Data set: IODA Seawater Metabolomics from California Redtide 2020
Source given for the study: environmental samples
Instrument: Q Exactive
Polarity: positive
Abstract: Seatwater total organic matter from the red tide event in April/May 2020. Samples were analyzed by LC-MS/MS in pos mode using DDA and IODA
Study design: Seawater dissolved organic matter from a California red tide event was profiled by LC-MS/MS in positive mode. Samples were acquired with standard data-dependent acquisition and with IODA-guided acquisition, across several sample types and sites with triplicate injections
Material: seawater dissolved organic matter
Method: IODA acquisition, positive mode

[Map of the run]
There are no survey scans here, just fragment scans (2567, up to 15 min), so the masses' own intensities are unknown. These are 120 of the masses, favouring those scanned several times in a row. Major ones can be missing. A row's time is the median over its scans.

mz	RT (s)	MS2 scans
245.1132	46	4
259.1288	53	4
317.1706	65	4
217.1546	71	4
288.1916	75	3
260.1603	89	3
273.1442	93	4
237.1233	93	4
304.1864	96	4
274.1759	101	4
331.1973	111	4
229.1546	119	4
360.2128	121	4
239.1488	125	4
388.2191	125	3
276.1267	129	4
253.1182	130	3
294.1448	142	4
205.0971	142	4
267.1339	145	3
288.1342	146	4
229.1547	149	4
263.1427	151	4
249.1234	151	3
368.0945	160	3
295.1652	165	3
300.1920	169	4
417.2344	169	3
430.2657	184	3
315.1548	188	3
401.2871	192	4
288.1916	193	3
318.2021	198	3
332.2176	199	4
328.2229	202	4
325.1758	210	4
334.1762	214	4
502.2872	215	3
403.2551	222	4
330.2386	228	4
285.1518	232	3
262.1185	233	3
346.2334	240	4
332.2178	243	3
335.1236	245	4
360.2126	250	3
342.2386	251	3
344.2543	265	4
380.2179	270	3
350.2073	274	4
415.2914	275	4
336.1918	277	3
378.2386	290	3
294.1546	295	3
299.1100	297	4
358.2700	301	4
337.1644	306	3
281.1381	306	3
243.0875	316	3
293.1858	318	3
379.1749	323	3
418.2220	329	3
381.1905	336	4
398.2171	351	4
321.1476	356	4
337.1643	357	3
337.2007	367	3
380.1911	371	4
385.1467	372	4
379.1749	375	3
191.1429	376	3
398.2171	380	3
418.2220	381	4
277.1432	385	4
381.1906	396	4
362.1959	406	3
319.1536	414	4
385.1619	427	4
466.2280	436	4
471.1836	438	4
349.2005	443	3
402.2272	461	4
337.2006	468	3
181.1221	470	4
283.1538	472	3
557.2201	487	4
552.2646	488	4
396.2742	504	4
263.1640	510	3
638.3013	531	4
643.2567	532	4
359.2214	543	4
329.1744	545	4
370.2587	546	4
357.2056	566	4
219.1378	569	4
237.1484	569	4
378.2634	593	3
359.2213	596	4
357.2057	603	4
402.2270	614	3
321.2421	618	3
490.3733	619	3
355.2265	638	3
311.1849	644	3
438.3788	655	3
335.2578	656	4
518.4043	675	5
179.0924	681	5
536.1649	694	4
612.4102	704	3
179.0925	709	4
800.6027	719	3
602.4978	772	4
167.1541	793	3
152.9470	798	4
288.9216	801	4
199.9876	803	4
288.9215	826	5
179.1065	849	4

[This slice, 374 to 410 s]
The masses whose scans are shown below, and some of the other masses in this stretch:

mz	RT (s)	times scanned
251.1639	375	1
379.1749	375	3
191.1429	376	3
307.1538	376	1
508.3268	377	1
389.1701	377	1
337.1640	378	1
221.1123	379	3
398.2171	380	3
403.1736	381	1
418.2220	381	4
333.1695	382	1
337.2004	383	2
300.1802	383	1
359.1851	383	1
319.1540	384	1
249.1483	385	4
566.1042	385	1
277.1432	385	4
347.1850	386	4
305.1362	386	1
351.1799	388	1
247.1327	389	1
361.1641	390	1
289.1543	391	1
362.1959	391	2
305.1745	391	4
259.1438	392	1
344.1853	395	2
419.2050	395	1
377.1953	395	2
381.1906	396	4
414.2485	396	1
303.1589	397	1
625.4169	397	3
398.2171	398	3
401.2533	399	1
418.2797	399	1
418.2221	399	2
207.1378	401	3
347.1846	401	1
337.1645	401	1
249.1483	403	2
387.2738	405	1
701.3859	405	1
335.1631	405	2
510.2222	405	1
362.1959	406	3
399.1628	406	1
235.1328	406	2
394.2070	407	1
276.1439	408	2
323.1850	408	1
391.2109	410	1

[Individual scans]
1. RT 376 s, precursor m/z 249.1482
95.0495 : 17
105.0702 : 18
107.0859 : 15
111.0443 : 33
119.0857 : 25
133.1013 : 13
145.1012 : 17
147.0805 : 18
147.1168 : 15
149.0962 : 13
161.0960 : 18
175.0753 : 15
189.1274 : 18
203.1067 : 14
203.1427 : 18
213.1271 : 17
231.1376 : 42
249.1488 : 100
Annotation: Ion C15H21O3+, likely [M+H]+ of C15H20O3; structure open.
Fragment ions:
  m/z 95.0495 C6H7O+
  m/z 105.0702 C8H9+
  m/z 107.0859 C8H11+
  m/z 111.0443 C6H7O2+
  m/z 119.0857 C9H11+
  m/z 147.0805 C10H11O+
  m/z 147.1168 C11H15+
  m/z 149.0962 C10H13O+
  m/z 161.0960 C11H13O+ loss of C4H8O2
  m/z 175.0753 C11H11O2+ loss of C4H10O
  m/z 189.1274 C13H17O+ loss of C2H4O2
  m/z 203.1067 C13H15O2+ loss of C2H6O
  m/z 203.1427 C14H19O+ loss of CH2O2
  m/z 213.1271 C15H17O+ loss of 2 H2O
  m/z 231.1376 C15H19O2+ loss of H2O
  m/z 249.1488 C15H21O3+ (precursor)

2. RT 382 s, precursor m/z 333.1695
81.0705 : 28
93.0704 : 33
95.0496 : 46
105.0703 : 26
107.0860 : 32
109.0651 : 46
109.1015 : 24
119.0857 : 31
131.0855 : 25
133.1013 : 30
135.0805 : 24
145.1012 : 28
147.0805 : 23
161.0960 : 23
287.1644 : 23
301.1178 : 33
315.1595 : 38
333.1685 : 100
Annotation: Composition C19H25O5+; not identified further.
Fragment ions:
  m/z 81.0705 C6H9+
  m/z 93.0704 C7H9+
  m/z 95.0496 C6H7O+
  m/z 105.0703 C8H9+
  m/z 107.0860 C8H11+
  m/z 109.0651 C7H9O+
  m/z 109.1015 C8H13+
  m/z 119.0857 C9H11+
  m/z 147.0805 C10H11O+
  m/z 161.0960 C11H13O+
  m/z 287.1644 C18H23O3+ loss of CH2O2
  m/z 315.1595 C19H23O4+ loss of H2O
  m/z 333.1685 C19H25O5+ (precursor)

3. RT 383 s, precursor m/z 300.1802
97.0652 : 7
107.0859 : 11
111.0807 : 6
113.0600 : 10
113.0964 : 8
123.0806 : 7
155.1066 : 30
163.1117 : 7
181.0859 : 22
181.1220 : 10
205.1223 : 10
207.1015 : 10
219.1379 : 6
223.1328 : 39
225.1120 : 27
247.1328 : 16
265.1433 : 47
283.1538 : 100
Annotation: Ion C15H26NO5+, likely [M+NH4]+ of C15H22O5; structure open.
Fragment ions:
  m/z 97.0652 C6H9O+
  m/z 107.0859 C8H11+
  m/z 111.0807 C7H11O+
  m/z 113.0600 C6H9O2+
  m/z 113.0964 C7H13O+
  m/z 123.0806 C8H11O+
  m/z 155.1066 C9H15O2+
  m/z 163.1117 C11H15O+
  m/z 181.0859 C10H13O3+
  m/z 181.1220 C11H17O2+
  m/z 205.1223 C13H17O2+
  m/z 207.1015 C12H15O3+
  m/z 219.1379 C14H19O2+
  m/z 223.1328 C13H19O3+ loss of C2H7NO2
  m/z 225.1120 C12H17O4+ loss of C3H9NO
  m/z 247.1328 C15H19O3+ loss of 2 H2O + NH3
  m/z 265.1433 C15H21O4+ loss of H2O + NH3
  m/z 283.1538 C15H23O5+ loss of NH3

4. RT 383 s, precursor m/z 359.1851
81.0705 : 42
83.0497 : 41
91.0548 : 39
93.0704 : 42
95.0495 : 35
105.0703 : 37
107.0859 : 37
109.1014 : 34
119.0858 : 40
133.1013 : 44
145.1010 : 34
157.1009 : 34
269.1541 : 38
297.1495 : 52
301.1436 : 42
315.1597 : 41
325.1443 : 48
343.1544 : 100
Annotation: Composition C21H27O5+; not identified further.
Fragment ions:
  m/z 81.0705 C6H9+
  m/z 83.0497 C5H7O+
  m/z 91.0548 C7H7+
  m/z 93.0704 C7H9+
  m/z 95.0495 C6H7O+
  m/z 105.0703 C8H9+
  m/z 107.0859 C8H11+
  m/z 109.1014 C8H13+
  m/z 119.0858 C9H11+
  m/z 157.1009 C12H13+
  m/z 269.1541 C18H21O2+ loss of C3H6O3
  m/z 297.1495 C19H21O3+ loss of C2H6O2
  m/z 301.1436 C18H21O4+ loss of C3H6O
  m/z 315.1597 C19H23O4+ loss of C2H4O
  m/z 325.1443 C20H21O4+
  m/z 343.1544 C20H23O5+ loss of CH4

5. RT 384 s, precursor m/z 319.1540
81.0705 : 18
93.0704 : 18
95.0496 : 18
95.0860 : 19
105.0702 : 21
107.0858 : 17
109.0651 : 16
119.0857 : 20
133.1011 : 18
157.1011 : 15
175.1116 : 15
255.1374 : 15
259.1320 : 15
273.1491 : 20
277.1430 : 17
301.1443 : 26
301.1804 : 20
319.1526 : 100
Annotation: Composition C18H23O5+; not identified further.
Fragment ions:
  m/z 81.0705 C6H9+
  m/z 93.0704 C7H9+
  m/z 95.0496 C6H7O+
  m/z 95.0860 C7H11+
  m/z 105.0702 C8H9+
  m/z 107.0858 C8H11+
  m/z 109.0651 C7H9O+
  m/z 119.0857 C9H11+
  m/z 157.1011 C12H13+
  m/z 175.1116 C12H15O+
  m/z 255.1374 C17H19O2+ loss of CH2O2 + H2O
  m/z 273.1491 C17H21O3+ loss of CH2O2
  m/z 277.1430 C16H21O4+ loss of C2H2O
  m/z 301.1443 C18H21O4+ loss of H2O
  m/z 319.1526 C18H23O5+ (precursor)

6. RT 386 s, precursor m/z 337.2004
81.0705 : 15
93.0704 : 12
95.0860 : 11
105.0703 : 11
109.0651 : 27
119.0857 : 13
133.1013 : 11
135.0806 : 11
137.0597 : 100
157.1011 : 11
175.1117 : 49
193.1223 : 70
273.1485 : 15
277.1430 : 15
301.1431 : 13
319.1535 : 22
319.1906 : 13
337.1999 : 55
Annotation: Best ion formula, uncertain: C19H29O5+.
Fragment ions:
  m/z 81.0705 C6H9+
  m/z 93.0704 C7H9+
  m/z 95.0860 C7H11+
  m/z 105.0703 C8H9+
  m/z 109.0651 C7H9O+
  m/z 119.0857 C9H11+
  m/z 137.0597 C8H9O2+
  m/z 157.1011 C12H13+
  m/z 175.1117 C12H15O+
  m/z 193.1223 C12H17O2+
  m/z 273.1485 C17H21O3+
  m/z 277.1430 C16H21O4+ loss of C3H8O
  m/z 319.1906 C19H27O4+ loss of H2O
  m/z 337.1999 C19H29O5+ (precursor)

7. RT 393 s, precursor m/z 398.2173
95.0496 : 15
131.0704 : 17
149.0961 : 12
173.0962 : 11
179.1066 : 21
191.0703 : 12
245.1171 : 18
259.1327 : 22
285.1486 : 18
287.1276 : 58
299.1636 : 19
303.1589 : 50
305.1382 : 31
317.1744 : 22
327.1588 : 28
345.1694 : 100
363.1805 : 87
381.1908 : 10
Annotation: Ion C20H32NO7+, likely [M+NH4]+ of C20H28O7; structure open.
Fragment ions:
  m/z 95.0496 C6H7O+
  m/z 131.0704 C6H11O3+
  m/z 149.0961 C10H13O+
  m/z 173.0962 C12H13O+
  m/z 179.1066 C11H15O2+
  m/z 191.0703 C11H11O3+
  m/z 285.1486 C18H21O3+
  m/z 287.1276 C17H19O4+
  m/z 299.1636 C19H23O3+
  m/z 303.1589 C18H23O4+
  m/z 305.1382 C17H21O5+
  m/z 317.1744 C19H25O4+
  m/z 327.1588 C20H23O4+
  m/z 345.1694 C20H25O5+ loss of 2 H2O + NH3
  m/z 363.1805 C20H27O6+ loss of H2O + NH3
  m/z 381.1908 C20H29O7+ loss of NH3

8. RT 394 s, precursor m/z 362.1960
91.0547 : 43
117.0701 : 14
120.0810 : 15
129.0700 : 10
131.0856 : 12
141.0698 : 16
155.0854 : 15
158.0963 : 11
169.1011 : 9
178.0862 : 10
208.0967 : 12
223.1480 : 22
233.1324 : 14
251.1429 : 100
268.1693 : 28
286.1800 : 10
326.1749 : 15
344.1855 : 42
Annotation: Composition C20H28NO5+; not identified further.
Fragment ions:
  m/z 91.0547 C7H7+
  m/z 117.0701 C9H9+
  m/z 120.0810 C8H10N+
  m/z 129.0700 C10H9+
  m/z 141.0698 C11H9+
  m/z 155.0854 C12H11+
  m/z 158.0963 C11H12N+
  m/z 169.1011 C13H13+
  m/z 178.0862 C10H12NO2+
  m/z 208.0967 C11H14NO3+
  m/z 223.1480 C17H19+
  m/z 233.1324 C18H17+
  m/z 251.1429 C18H19O+
  m/z 268.1693 C18H22NO+ loss of C2H6O4
  m/z 286.1800 C18H24NO2+ loss of C2H4O3
  m/z 326.1749 C20H24NO3+ loss of 2 H2O
  m/z 344.1855 C20H26NO4+ loss of H2O

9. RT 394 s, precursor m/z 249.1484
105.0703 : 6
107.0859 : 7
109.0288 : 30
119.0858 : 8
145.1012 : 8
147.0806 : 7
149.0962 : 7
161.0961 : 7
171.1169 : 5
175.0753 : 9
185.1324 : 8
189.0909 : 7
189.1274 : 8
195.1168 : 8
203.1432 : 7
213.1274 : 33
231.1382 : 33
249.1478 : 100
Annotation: Ion C15H21O3+, likely [M+H]+ of C15H20O3; structure open.
Fragment ions:
  m/z 105.0703 C8H9+
  m/z 107.0859 C8H11+
  m/z 109.0288 C6H5O2+
  m/z 119.0858 C9H11+
  m/z 147.0806 C10H11O+
  m/z 149.0962 C10H13O+
  m/z 161.0961 C11H13O+ loss of C4H8O2
  m/z 171.1169 C13H15+ loss of C2H6O3
  m/z 175.0753 C11H11O2+ loss of C4H10O
  m/z 185.1324 C14H17+ loss of CH2O2 + H2O
  m/z 189.0909 C12H13O2+ loss of C3H8O
  m/z 189.1274 C13H17O+ loss of C2H4O2
  m/z 195.1168 C15H15+ loss of 3 H2O
  m/z 203.1432 C14H19O+ loss of CH2O2
  m/z 213.1274 C15H17O+ loss of 2 H2O
  m/z 231.1382 C15H19O2+ loss of H2O
  m/z 249.1478 C15H21O3+ (precursor)

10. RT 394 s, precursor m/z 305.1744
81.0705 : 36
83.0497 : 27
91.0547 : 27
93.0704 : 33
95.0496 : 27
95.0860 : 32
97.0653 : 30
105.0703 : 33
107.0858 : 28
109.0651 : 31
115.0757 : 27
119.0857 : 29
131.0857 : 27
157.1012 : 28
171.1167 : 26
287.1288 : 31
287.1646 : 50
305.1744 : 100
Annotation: Composition C18H25O4+; not identified further.
Fragment ions:
  m/z 81.0705 C6H9+
  m/z 83.0497 C5H7O+
  m/z 91.0547 C7H7+
  m/z 93.0704 C7H9+
  m/z 95.0496 C6H7O+
  m/z 95.0860 C7H11+
  m/z 97.0653 C6H9O+
  m/z 105.0703 C8H9+
  m/z 107.0858 C8H11+
  m/z 109.0651 C7H9O+
  m/z 115.0757 C6H11O2+
  m/z 119.0857 C9H11+
  m/z 157.1012 C12H13+
  m/z 171.1167 C13H15+
  m/z 287.1646 C18H23O3+ loss of H2O
  m/z 305.1744 C18H25O4+ (precursor)

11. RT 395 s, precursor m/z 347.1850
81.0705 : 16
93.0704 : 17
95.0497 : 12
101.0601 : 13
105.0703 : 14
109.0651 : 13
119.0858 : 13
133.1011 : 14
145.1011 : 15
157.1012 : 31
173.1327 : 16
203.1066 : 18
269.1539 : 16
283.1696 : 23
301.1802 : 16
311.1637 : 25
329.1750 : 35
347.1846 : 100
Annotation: Formula only (level 4): ion C20H27O5+; adduct uncertain.
Fragment ions:
  m/z 81.0705 C6H9+
  m/z 93.0704 C7H9+
  m/z 95.0497 C6H7O+
  m/z 101.0601 C5H9O2+
  m/z 105.0703 C8H9+
  m/z 109.0651 C7H9O+
  m/z 119.0858 C9H11+
  m/z 157.1012 C12H13+
  m/z 173.1327 C13H17+
  m/z 203.1066 C13H15O2+
  m/z 269.1539 C18H21O2+ loss of C2H6O3
  m/z 283.1696 C19H23O2+ loss of CH2O2 + H2O
  m/z 301.1802 C19H25O3+ loss of CH2O2
  m/z 311.1637 C20H23O3+ loss of 2 H2O
  m/z 329.1750 C20H25O4+ loss of H2O
  m/z 347.1846 C20H27O5+ (precursor)

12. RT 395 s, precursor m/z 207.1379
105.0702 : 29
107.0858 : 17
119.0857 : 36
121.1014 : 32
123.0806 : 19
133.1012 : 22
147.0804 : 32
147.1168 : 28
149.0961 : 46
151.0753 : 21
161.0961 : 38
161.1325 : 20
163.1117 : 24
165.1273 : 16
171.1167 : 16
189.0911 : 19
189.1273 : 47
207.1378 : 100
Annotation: Ion C13H19O2+, likely [M+H]+ of C13H18O2; structure open.
Structure candidates for C13H18O2 [M+H]+, most likely first:
  4-Oxo-b-ionone, CC(=O)C=CC1=C(C)C(=O)CCC1(C)C, p=0.07
  CC1=CCC2(O1)C(C)=CC(=O)CC2(C)C, p=0.06
  3,5,5-trimethyl-4-[(E)-3-oxobut-1-enyl]cyclohex-3-en-1-one, CC(=O)C=CC1=C(C)CC(=O)CC1(C)C, p=0.05
  none of these, p=0.82
Fragment ions:
  m/z 105.0702 C8H9+
  m/z 107.0858 C8H11+
  m/z 119.0857 C9H11+ loss of C4H8O2
  m/z 123.0806 C8H11O+ loss of C5H8O
  m/z 147.0804 C10H11O+ loss of C3H8O
  m/z 147.1168 C11H15+ loss of C2H4O2
  m/z 149.0961 C10H13O+ loss of C3H6O
  m/z 151.0753 C9H11O2+ loss of C4H8
  m/z 161.0961 C11H13O+ loss of C2H6O
  m/z 161.1325 C12H17+ loss of CH2O2
  m/z 163.1117 C11H15O+ loss of C2H4O
  m/z 165.1273 C11H17O+ loss of C2H2O
  m/z 171.1167 C13H15+ loss of 2 H2O
  m/z 189.1273 C13H17O+ loss of H2O
  m/z 207.1378 C13H19O2+ (precursor)

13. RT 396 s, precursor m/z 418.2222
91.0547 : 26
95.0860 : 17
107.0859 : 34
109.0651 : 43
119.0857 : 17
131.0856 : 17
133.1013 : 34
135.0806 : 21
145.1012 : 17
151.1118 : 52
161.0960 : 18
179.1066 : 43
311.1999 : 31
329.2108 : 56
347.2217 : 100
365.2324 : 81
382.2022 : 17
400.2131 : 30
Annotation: Composition C23H32NO6+; not identified further.
Fragment ions:
  m/z 91.0547 C7H7+
  m/z 95.0860 C7H11+
  m/z 107.0859 C8H11+
  m/z 109.0651 C7H9O+
  m/z 119.0857 C9H11+
  m/z 151.1118 C10H15O+
  m/z 161.0960 C11H13O+
  m/z 179.1066 C11H15O2+
  m/z 311.1999 C21H27O2+
  m/z 329.2108 C21H29O3+ loss of C2H3NO3
  m/z 347.2217 C21H31O4+ loss of C2HNO2
  m/z 382.2022 C23H28NO4+ loss of 2 H2O
  m/z 400.2131 C23H30NO5+ loss of H2O

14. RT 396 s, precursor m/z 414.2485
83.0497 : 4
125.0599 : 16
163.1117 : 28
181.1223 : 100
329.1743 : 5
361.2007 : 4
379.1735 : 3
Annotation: Ion C21H36NO7+, likely [M+NH4]+ of C21H32O7; structure open.
Fragment ions:
  m/z 125.0599 C7H9O2+
  m/z 163.1117 C11H15O+
  m/z 181.1223 C11H17O2+
  m/z 329.1743 C20H25O4+

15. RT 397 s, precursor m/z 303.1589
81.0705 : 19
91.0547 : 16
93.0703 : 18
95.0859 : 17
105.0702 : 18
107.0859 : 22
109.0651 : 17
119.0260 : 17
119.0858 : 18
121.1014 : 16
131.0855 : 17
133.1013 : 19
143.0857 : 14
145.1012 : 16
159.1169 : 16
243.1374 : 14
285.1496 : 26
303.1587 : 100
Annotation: Level 3: related to the [M+H]+ ion of 7alpha-Hydroxydehydrocostus lactone, C=C1CCC2(O)C(=C)C(=O)OC2C2C(=C)CCC12, with +C3H4O (+56.0262 Da). Ion C18H23O4+, neutral C18H22O4. Treat the relationship as a lead only.
Fragment ions:
  m/z 81.0705 C6H9+
  m/z 91.0547 C7H7+
  m/z 93.0703 C7H9+
  m/z 95.0859 C7H11+
  m/z 105.0702 C8H9+
  m/z 107.0859 C8H11+
  m/z 109.0651 C7H9O+
  m/z 119.0858 C9H11+
  m/z 143.0857 C11H11+
  m/z 159.1169 C12H15+
  m/z 243.1374 C16H19O2+ loss of C2H4O2
  m/z 285.1496 C18H21O3+ loss of H2O
  m/z 303.1587 C18H23O4+ (precursor)

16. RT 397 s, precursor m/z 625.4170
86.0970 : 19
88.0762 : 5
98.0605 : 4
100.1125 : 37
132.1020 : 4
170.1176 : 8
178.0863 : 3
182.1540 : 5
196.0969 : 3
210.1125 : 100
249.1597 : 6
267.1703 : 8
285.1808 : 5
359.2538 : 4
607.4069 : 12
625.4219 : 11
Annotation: Ion C32H57N4O8+, likely [M+H]+ of C32H56N4O8; structure open.
Fragment ions:
  m/z 86.0970 C5H12N+
  m/z 88.0762 C4H10NO+
  m/z 100.1125 C6H14N+
  m/z 132.1020 C6H14NO2+
  m/z 170.1176 C9H16NO2+
  m/z 182.1540 C11H20NO+
  m/z 210.1125 C11H16NO3+
  m/z 249.1597 C14H21N2O2+
  m/z 267.1703 C14H23N2O3+
  m/z 285.1808 C14H25N2O4+
  m/z 359.2538 C18H35N2O5+
  m/z 607.4069 C32H55N4O7+ loss of H2O
  m/z 625.4219 C32H57N4O8+ (precursor)

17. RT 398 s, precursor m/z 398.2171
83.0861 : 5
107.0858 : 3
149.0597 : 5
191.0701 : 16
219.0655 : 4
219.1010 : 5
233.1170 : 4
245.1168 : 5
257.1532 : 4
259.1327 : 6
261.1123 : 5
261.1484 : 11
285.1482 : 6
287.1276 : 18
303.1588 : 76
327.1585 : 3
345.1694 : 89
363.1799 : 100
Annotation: Ion C20H32NO7+, likely [M+NH4]+ of C20H28O7; structure open.
Fragment ions:
  m/z 83.0861 C6H11+
  m/z 149.0597 C9H9O2+
  m/z 191.0701 C11H11O3+
  m/z 219.1010 C13H15O3+
  m/z 233.1170 C14H17O3+
  m/z 261.1484 C16H21O3+
  m/z 285.1482 C18H21O3+
  m/z 287.1276 C17H19O4+
  m/z 303.1588 C18H23O4+
  m/z 345.1694 C20H25O5+ loss of 2 H2O + NH3
  m/z 363.1799 C20H27O6+ loss of H2O + NH3

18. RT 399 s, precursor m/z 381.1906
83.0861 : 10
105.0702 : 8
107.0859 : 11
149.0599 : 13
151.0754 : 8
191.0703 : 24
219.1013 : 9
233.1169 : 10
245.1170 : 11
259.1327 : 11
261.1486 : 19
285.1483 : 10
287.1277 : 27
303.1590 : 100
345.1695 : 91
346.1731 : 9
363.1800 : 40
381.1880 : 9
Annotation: Comes out with scan 7, and together they fit one molecule, C20H28O7, as [M+NH4]+ there and [M+H]+ here. The ion is then C20H29O7+.
Fragment ions:
  m/z 83.0861 C6H11+
  m/z 105.0702 C8H9+
  m/z 107.0859 C8H11+
  m/z 149.0599 C9H9O2+
  m/z 151.0754 C9H11O2+
  m/z 191.0703 C11H11O3+
  m/z 219.1013 C13H15O3+
  m/z 233.1169 C14H17O3+
  m/z 245.1170 C15H17O3+
  m/z 259.1327 C16H19O3+
  m/z 261.1486 C16H21O3+
  m/z 285.1483 C18H21O3+
  m/z 287.1277 C17H19O4+
  m/z 303.1590 C18H23O4+ loss of C2H6O3
  m/z 345.1695 C20H25O5+ loss of 2 H2O
  m/z 363.1800 C20H27O6+ loss of H2O
  m/z 381.1880 C20H29O7+ (precursor)

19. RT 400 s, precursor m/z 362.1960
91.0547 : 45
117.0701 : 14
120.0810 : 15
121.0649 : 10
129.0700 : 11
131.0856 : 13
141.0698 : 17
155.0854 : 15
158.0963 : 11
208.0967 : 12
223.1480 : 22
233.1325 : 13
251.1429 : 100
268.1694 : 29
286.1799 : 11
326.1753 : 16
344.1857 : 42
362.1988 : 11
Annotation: Composition C20H28NO5+; not identified further.
Fragment ions:
  m/z 91.0547 C7H7+
  m/z 117.0701 C9H9+
  m/z 120.0810 C8H10N+
  m/z 121.0649 C8H9O+
  m/z 129.0700 C10H9+
  m/z 141.0698 C11H9+
  m/z 155.0854 C12H11+
  m/z 158.0963 C11H12N+
  m/z 208.0967 C11H14NO3+
  m/z 223.1480 C17H19+
  m/z 233.1325 C18H17+
  m/z 251.1429 C18H19O+
  m/z 268.1694 C18H22NO+ loss of C2H6O4
  m/z 286.1799 C18H24NO2+ loss of C2H4O3
  m/z 326.1753 C20H24NO3+ loss of 2 H2O
  m/z 344.1857 C20H26NO4+ loss of H2O
  m/z 362.1988 C20H28NO5+ (precursor)

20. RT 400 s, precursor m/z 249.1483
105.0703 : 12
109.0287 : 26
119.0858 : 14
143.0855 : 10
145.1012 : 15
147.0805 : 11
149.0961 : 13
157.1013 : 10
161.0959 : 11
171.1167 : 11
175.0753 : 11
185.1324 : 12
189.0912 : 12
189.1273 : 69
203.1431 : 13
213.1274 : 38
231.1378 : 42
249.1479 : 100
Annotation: Ion C15H21O3+, likely [M+H]+ of C15H20O3; structure open.
Fragment ions:
  m/z 105.0703 C8H9+
  m/z 109.0287 C6H5O2+
  m/z 119.0858 C9H11+
  m/z 143.0855 C11H11+
  m/z 147.0805 C10H11O+
  m/z 149.0961 C10H13O+
  m/z 157.1013 C12H13+ loss of C3H8O3
  m/z 161.0959 C11H13O+ loss of C4H8O2
  m/z 171.1167 C13H15+ loss of C2H6O3
  m/z 175.0753 C11H11O2+ loss of C4H10O
  m/z 185.1324 C14H17+ loss of CH2O2 + H2O
  m/z 189.0912 C12H13O2+ loss of C3H8O
  m/z 189.1273 C13H17O+ loss of C2H4O2
  m/z 203.1431 C14H19O+ loss of CH2O2
  m/z 213.1274 C15H17O+ loss of 2 H2O
  m/z 231.1378 C15H19O2+ loss of H2O
  m/z 249.1479 C15H21O3+ (precursor)

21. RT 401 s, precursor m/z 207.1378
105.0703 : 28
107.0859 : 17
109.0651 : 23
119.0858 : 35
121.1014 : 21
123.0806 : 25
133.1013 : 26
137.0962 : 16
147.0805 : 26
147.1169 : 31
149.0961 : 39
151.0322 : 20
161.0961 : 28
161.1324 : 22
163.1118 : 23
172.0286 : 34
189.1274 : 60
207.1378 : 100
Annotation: Ion C13H19O2+, likely [M+H]+ of C13H18O2; structure open.
Structure candidates for C13H18O2 [M+H]+, most likely first:
  4-Oxo-b-ionone, CC(=O)C=CC1=C(C)C(=O)CCC1(C)C, p=0.07
  CC1=CCC2(O1)C(C)=CC(=O)CC2(C)C, p=0.06
  3,5,5-trimethyl-4-[(E)-3-oxobut-1-enyl]cyclohex-3-en-1-one, CC(=O)C=CC1=C(C)CC(=O)CC1(C)C, p=0.05
  none of these, p=0.82
Fragment ions:
  m/z 105.0703 C8H9+
  m/z 107.0859 C8H11+
  m/z 109.0651 C7H9O+ loss of C6H10O
  m/z 119.0858 C9H11+ loss of C4H8O2
  m/z 123.0806 C8H11O+ loss of C5H8O
  m/z 137.0962 C9H13O+ loss of C4H6O
  m/z 147.0805 C10H11O+ loss of C3H8O
  m/z 147.1169 C11H15+ loss of C2H4O2
  m/z 149.0961 C10H13O+ loss of C3H6O
  m/z 161.0961 C11H13O+ loss of C2H6O
  m/z 161.1324 C12H17+ loss of CH2O2
  m/z 163.1118 C11H15O+ loss of C2H4O
  m/z 189.1274 C13H17O+ loss of H2O
  m/z 207.1378 C13H19O2+ (precursor)

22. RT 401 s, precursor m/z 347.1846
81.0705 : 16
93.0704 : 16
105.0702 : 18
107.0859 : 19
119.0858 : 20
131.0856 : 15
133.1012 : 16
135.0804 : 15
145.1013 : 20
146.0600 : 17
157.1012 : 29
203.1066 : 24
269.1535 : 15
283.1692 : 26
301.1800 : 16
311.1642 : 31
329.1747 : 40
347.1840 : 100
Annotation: Composition C20H27O5+; not identified further.
Fragment ions:
  m/z 81.0705 C6H9+
  m/z 93.0704 C7H9+
  m/z 105.0702 C8H9+
  m/z 107.0859 C8H11+
  m/z 119.0858 C9H11+
  m/z 157.1012 C12H13+
  m/z 203.1066 C13H15O2+
  m/z 269.1535 C18H21O2+ loss of C2H6O3
  m/z 283.1692 C19H23O2+ loss of CH2O2 + H2O
  m/z 301.1800 C19H25O3+ loss of CH2O2
  m/z 311.1642 C20H23O3+ loss of 2 H2O
  m/z 329.1747 C20H25O4+ loss of H2O
  m/z 347.1840 C20H27O5+ (precursor)

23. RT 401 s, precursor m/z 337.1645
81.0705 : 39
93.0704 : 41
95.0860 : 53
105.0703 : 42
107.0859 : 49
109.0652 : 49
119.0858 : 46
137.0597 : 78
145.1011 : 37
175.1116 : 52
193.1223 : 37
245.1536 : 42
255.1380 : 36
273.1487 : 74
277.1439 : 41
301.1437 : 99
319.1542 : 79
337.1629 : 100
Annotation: Ion C18H25O6+, likely [M+H]+ of C18H24O6; structure open.
Fragment ions:
  m/z 81.0705 C6H9+
  m/z 93.0704 C7H9+
  m/z 95.0860 C7H11+
  m/z 105.0703 C8H9+
  m/z 107.0859 C8H11+
  m/z 109.0652 C7H9O+
  m/z 119.0858 C9H11+
  m/z 137.0597 C8H9O2+
  m/z 175.1116 C12H15O+
  m/z 193.1223 C12H17O2+
  m/z 245.1536 C16H21O2+ loss of C2H4O4
  m/z 255.1380 C17H19O2+
  m/z 273.1487 C17H21O3+ loss of CH2O2 + H2O
  m/z 277.1439 C16H21O4+ loss of C2H4O2
  m/z 301.1437 C18H21O4+ loss of 2 H2O
  m/z 319.1542 C18H23O5+ loss of H2O
  m/z 337.1629 C18H25O6+ (precursor)

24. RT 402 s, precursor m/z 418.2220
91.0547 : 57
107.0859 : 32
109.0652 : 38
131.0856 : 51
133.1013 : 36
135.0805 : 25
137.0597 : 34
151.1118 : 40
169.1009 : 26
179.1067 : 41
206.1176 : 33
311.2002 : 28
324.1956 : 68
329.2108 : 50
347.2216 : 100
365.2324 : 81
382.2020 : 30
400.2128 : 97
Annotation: Composition C23H32NO6+; not identified further.
Fragment ions:
  m/z 91.0547 C7H7+
  m/z 107.0859 C8H11+
  m/z 109.0652 C7H9O+
  m/z 137.0597 C8H9O2+
  m/z 151.1118 C10H15O+
  m/z 169.1009 C13H13+
  m/z 179.1067 C11H15O2+
  m/z 206.1176 C12H16NO2+
  m/z 311.2002 C21H27O2+
  m/z 324.1956 C21H26NO2+ loss of C2H6O4
  m/z 329.2108 C21H29O3+ loss of C2H3NO3
  m/z 347.2216 C21H31O4+ loss of C2HNO2
  m/z 382.2020 C23H28NO4+ loss of 2 H2O
  m/z 400.2128 C23H30NO5+ loss of H2O

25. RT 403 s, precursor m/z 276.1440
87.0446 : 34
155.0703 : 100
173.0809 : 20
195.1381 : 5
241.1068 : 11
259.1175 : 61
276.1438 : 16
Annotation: Composition C12H22NO6+; not identified further.
Fragment ions:
  m/z 87.0446 C4H7O2+
  m/z 155.0703 C8H11O3+
  m/z 173.0809 C8H13O4+
  m/z 241.1068 C12H17O5+ loss of H2O + NH3
  m/z 259.1175 C12H19O6+ loss of NH3
  m/z 276.1438 C12H22NO6+ (precursor)

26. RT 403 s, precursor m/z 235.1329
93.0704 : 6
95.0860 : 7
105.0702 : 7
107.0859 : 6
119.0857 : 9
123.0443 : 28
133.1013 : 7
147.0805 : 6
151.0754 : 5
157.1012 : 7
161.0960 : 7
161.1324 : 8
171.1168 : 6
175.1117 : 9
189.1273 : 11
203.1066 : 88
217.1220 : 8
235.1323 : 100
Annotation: Composition C14H19O3+; not identified further.
Fragment ions:
  m/z 93.0704 C7H9+
  m/z 95.0860 C7H11+
  m/z 105.0702 C8H9+
  m/z 107.0859 C8H11+
  m/z 119.0857 C9H11+
  m/z 123.0443 C7H7O2+
  m/z 147.0805 C10H11O+ loss of C4H8O2
  m/z 151.0754 C9H11O2+ loss of C5H8O
  m/z 157.1012 C12H13+ loss of C2H6O3
  m/z 161.0960 C11H13O+ loss of C3H6O2
  m/z 161.1324 C12H17+ loss of C2H2O3
  m/z 171.1168 C13H15+ loss of CH2O2 + H2O
  m/z 175.1117 C12H15O+ loss of C2H4O2
  m/z 189.1273 C13H17O+ loss of CH2O2
  m/z 203.1066 C13H15O2+ loss of CH4O
  m/z 217.1220 C14H17O2+ loss of H2O
  m/z 235.1323 C14H19O3+ (precursor)

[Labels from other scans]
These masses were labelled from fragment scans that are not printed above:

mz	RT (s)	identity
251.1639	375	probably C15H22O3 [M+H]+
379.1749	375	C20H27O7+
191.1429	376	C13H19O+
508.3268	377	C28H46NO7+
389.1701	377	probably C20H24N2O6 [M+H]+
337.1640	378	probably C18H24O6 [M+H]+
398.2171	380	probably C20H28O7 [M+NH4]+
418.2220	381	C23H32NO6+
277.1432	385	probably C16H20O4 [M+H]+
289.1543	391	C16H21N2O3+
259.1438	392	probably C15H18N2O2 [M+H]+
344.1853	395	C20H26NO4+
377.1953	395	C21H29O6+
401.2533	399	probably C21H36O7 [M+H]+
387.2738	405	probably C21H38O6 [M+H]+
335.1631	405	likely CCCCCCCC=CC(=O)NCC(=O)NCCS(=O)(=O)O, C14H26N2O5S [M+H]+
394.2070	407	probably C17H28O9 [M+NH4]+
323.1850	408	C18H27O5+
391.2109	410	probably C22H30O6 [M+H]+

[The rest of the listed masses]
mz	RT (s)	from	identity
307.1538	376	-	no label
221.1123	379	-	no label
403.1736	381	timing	probably [M+Na]+ of the molecule that gives 398.2171 (C20H28O7)
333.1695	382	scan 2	C19H25O5+
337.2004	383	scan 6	tentatively C19H29O5+
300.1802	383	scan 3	probably C15H22O5 [M+NH4]+
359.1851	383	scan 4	C21H27O5+
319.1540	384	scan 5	C18H23O5+
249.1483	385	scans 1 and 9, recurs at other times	probably C15H20O3 [M+H]+ (perhaps background, or a peak's tail)
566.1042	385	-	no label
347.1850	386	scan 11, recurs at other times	C20H27O5+ (perhaps background, or a peak's tail)
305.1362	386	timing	probably [M+Na]+ of the molecule that gives 300.1802 (C15H22O5)
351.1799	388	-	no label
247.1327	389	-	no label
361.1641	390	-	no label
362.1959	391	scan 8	C20H28NO5+
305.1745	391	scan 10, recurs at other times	C18H25O4+ (perhaps background, or a peak's tail)
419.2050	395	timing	probably [M+Na]+ of the molecule that gives 414.2485 (C21H32O7)
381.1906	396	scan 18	probably C20H28O7 [M+H]+
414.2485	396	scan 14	probably C21H32O7 [M+NH4]+
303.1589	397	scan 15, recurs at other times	probably C18H22O4 [M+H]+ (perhaps background, or a peak's tail)
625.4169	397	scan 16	probably C32H56N4O8 [M+H]+
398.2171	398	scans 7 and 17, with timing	probably [M+NH4]+ of the molecule that gives 381.1906 (C20H28O7)
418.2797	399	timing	probably [M+NH4]+ of the molecule that gives 401.2533 (C21H36O7)
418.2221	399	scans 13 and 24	C23H32NO6+
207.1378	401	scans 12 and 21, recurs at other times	probably C13H18O2 [M+H]+ (perhaps background, or a peak's tail)
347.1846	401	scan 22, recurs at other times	C20H27O5+ (perhaps background, or a peak's tail)
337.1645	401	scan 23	probably C18H24O6 [M+H]+
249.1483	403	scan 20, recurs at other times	probably C15H20O3 [M+H]+ (perhaps background, or a peak's tail)
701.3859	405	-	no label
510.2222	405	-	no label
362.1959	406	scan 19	C20H28NO5+
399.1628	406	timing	probably [M+Na]+ of the molecule that gives 394.2070 (C17H28O9)
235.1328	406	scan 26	C14H19O3+
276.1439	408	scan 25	C12H22NO6+

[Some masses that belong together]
- At 380 s, 2 masses probably come from one molecule, C20H28O7: 398.2171 [M+NH4]+ and 403.1736 [M+Na]+.
- At 383 s, 2 masses probably come from one molecule, C15H22O5: 300.1802 [M+NH4]+ and 305.1362 [M+Na]+.
- At 396 s, 2 masses probably come from one molecule, C20H28O7: 381.1906 [M+H]+ and 398.2171 [M+NH4]+.
- At 396 s, 2 masses probably come from one molecule, C21H32O7: 414.2485 [M+NH4]+ and 419.2050 [M+Na]+.
- At 399 s, 2 masses probably come from one molecule, C21H36O7: 401.2533 [M+H]+ and 418.2797 [M+NH4]+.
- At 407 s, 2 masses probably come from one molecule, C17H28O9: 394.2070 [M+NH4]+ and 399.1628 [M+Na]+.